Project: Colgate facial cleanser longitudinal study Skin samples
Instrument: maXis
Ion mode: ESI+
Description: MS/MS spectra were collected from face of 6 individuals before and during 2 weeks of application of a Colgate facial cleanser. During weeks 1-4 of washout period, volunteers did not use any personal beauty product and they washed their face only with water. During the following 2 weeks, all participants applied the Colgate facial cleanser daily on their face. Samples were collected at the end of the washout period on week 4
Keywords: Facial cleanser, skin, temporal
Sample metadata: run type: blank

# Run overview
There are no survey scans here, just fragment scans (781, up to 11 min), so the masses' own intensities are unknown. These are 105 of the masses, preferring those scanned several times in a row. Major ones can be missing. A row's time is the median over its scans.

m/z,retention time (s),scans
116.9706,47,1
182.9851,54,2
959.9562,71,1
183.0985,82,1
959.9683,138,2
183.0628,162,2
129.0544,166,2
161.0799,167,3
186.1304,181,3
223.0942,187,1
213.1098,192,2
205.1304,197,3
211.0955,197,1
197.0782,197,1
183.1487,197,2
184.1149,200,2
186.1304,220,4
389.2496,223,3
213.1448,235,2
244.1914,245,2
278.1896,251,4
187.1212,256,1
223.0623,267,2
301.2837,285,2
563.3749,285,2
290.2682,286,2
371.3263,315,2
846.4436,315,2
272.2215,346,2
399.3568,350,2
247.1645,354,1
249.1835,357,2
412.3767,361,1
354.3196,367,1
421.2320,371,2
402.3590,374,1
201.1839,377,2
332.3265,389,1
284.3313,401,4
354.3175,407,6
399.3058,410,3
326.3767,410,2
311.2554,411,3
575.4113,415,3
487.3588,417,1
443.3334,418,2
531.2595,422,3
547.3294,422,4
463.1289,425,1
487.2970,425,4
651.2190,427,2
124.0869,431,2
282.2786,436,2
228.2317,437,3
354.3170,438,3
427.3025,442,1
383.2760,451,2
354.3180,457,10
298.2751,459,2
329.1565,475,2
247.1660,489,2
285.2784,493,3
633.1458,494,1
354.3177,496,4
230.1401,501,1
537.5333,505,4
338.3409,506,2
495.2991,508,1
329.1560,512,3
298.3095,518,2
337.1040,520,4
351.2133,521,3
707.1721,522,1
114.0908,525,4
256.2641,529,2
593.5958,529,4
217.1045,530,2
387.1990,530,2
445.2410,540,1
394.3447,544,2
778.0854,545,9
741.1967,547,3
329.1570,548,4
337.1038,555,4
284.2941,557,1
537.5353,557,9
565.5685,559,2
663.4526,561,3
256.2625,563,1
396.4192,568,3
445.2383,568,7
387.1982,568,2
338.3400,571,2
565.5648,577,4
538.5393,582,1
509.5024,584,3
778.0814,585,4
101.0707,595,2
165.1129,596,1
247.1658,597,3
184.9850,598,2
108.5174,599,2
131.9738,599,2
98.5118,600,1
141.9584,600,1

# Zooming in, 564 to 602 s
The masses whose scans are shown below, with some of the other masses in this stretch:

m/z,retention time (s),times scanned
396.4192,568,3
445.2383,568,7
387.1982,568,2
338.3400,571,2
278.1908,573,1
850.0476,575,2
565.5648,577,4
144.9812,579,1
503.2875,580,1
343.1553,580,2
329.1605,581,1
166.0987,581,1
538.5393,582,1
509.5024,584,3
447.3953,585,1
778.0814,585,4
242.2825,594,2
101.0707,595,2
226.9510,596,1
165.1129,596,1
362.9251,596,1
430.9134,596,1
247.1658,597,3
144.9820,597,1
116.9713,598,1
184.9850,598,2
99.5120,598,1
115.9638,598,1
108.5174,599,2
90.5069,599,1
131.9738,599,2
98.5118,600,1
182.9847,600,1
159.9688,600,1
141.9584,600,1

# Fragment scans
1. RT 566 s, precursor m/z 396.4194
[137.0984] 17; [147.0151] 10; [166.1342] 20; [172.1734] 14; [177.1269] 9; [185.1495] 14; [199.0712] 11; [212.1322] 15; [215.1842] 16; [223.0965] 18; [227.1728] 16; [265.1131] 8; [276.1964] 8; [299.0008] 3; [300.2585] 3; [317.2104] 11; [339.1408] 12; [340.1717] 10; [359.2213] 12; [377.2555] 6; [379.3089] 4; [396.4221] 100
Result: Best ion formula, uncertain: C26H54NO+. A better scan would help confirm this. Some main peaks are unassigned, so the spectrum may be mixed.

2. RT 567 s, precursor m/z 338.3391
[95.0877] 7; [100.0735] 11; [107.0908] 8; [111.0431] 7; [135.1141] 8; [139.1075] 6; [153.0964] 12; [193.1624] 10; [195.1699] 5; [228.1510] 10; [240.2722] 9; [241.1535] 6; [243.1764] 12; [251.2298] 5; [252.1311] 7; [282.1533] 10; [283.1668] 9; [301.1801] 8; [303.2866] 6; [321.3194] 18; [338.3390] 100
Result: The ion is C22H44NO+. A better scan would help confirm this.

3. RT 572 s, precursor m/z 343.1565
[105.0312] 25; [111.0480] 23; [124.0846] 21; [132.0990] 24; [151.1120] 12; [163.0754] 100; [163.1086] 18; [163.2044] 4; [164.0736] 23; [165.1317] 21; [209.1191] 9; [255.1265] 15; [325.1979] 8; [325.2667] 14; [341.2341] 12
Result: Best ion formula, uncertain: C20H23O5+. A better scan would help confirm this. Some main peaks are unassigned, so the spectrum may be mixed.

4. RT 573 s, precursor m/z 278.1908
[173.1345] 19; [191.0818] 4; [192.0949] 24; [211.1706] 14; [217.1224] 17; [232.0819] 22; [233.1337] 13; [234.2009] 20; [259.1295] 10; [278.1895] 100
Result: Best ion formula, uncertain: C20H24N+. A better scan would help confirm this.

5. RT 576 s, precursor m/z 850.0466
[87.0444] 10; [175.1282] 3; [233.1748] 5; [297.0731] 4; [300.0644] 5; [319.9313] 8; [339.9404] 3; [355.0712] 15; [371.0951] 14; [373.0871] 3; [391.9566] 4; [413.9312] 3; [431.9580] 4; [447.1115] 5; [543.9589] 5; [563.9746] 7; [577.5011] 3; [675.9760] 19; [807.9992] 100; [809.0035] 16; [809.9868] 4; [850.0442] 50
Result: Precursor loses C3H6 to 807.9992. Small ions: 87.0444 C4H7O2+.

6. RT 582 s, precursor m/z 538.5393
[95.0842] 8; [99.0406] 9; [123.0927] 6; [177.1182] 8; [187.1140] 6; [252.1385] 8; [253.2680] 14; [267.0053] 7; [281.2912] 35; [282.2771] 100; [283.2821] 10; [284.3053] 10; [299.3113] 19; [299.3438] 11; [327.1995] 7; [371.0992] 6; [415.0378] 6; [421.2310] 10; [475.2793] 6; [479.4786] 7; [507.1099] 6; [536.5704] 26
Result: Small ions: 123.0927 C7H11N2+.

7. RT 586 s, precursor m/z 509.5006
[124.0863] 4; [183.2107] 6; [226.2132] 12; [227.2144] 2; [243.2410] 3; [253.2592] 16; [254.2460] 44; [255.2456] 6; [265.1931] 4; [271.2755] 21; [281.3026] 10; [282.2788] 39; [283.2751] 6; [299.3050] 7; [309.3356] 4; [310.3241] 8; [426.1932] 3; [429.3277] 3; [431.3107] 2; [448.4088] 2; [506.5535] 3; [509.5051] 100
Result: [M+H]+ of C32H64N2O2; a weak lead is N-[2-(tetradecanoylamino)ethyl]hexadecanamide, CCCCCCCCCCCCCCCC(=O)NCCNC(=O)CCCCCCCCCCCCC or something close to it. (p = 0.68).
Annotated peaks: m/z 509.5051 C32H65N2O2+ (precursor); m/z 299.3050 C18H39N2O+; m/z 283.2751 C17H35N2O+; m/z 282.2788 C18H36NO+; m/z 271.2755 C16H35N2O+; m/z 254.2460 C16H32NO+; m/z 243.2410 C14H31N2O+; m/z 183.2107 C13H27+

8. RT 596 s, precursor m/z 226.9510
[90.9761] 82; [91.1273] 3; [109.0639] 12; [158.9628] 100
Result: Likely salt cluster ion. A better scan would help confirm this. (p = 0.95)

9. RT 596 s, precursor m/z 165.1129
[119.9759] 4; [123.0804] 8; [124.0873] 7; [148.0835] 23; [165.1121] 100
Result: C8H13N4+; most likely C8H12N4 as [M+H]+. No structure assigned.

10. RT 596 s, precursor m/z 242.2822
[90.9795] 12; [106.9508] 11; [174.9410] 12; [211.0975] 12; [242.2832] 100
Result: Best ion formula, uncertain: C16H36N+. A better scan would help confirm this.

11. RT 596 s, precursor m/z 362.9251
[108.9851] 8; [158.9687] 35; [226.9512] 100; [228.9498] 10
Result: Likely salt cluster ion. A better scan would help confirm this. (p = 0.78)

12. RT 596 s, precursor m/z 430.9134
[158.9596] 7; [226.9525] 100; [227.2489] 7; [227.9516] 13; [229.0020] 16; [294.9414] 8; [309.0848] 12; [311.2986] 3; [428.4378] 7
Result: Likely salt cluster ion. (p = 0.80)

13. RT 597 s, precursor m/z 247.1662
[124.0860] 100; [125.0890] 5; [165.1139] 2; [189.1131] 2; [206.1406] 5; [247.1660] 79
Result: Best ion formula, uncertain: C12H19N6+. (p = 0.74).
Annotated peaks: m/z 247.1660 C12H19N6+ (precursor); m/z 206.1406 C10H16N5+ (loss of C2H3N); m/z 124.0860 C6H10N3+

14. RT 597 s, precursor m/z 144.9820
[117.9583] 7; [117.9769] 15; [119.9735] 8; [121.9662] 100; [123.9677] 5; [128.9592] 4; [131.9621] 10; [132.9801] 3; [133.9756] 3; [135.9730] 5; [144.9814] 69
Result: Likely inorganic or metal-containing ion. (p = 0.80)

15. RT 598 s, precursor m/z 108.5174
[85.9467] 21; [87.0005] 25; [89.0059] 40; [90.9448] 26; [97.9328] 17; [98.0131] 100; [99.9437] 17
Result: Likely inorganic or metal-containing ion. A better scan would help confirm this. (p = 0.76)

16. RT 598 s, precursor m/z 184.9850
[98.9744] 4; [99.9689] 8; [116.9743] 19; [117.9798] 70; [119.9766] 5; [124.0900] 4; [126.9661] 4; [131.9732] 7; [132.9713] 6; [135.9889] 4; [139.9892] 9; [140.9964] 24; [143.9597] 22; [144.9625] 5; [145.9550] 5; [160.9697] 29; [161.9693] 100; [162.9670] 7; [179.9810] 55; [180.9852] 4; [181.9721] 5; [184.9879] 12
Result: Likely inorganic or metal-containing ion. (p = 0.80)

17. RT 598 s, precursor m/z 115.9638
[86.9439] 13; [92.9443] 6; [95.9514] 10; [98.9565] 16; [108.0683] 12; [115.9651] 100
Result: Likely inorganic or metal-containing ion. A better scan would help confirm this. (p = 0.76)

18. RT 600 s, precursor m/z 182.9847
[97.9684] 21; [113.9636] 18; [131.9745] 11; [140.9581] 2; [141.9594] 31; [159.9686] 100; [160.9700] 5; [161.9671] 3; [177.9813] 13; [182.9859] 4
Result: Likely inorganic or metal-containing ion. (p = 0.80)

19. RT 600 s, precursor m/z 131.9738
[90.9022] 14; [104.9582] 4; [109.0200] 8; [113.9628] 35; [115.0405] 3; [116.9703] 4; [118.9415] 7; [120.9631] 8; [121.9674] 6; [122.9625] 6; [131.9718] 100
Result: Likely iron adduct ion: FeC2H6NO2+. A better scan would help confirm this. (p = 0.94)

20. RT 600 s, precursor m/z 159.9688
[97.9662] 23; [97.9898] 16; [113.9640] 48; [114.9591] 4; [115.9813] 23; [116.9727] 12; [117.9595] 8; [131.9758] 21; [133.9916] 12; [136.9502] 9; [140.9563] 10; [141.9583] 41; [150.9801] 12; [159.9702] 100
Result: Likely inorganic or metal-containing ion. (p = 0.80)

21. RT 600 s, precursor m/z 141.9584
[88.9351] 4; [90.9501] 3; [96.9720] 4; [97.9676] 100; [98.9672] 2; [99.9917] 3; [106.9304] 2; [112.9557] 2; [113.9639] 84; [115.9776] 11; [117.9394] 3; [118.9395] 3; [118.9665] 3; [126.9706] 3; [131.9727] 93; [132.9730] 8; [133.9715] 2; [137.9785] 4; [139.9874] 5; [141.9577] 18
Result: Likely inorganic or metal-containing ion. (p = 0.80)

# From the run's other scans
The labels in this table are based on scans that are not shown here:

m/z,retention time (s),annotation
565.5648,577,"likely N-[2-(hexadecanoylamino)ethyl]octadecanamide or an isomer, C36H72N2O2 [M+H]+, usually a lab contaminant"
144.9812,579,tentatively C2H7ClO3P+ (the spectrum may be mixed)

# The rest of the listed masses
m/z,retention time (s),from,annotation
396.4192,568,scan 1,tentatively C26H54NO+ (the spectrum may be mixed)
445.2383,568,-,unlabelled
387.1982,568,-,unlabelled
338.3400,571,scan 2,probably C22H44NO+
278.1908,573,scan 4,tentatively C20H24N+
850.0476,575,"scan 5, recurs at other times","unlabelled (perhaps background, or a peak's tail)"
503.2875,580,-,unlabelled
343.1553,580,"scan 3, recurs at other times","tentatively C20H23O5+ (the spectrum may be mixed) (perhaps background, or a peak's tail)"
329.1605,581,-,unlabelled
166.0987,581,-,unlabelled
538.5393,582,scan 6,unlabelled
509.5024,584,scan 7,"tentatively N-[2-(tetradecanoylamino)ethyl]hexadecanamide or an isomer, C32H64N2O2 [M+H]+, usually a lab contaminant"
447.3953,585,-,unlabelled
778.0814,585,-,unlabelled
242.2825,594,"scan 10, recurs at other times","tentatively C16H36N+ (perhaps background, or a peak's tail)"
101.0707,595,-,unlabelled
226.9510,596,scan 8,probably a salt cluster ion
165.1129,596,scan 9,probably C8H12N4 [M+H]+
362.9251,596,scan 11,probably a salt cluster ion
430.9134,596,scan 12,probably a salt cluster ion
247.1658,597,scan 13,tentatively C12H19N6+
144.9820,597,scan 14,probably an inorganic or metal-containing ion
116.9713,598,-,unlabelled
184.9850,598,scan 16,probably an inorganic or metal-containing ion
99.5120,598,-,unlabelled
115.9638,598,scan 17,probably an inorganic or metal-containing ion
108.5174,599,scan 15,probably an inorganic or metal-containing ion
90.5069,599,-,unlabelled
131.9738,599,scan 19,probably an iron adduct ion
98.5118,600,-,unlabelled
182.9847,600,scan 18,probably an inorganic or metal-containing ion
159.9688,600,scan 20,probably an inorganic or metal-containing ion
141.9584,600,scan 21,probably an inorganic or metal-containing ion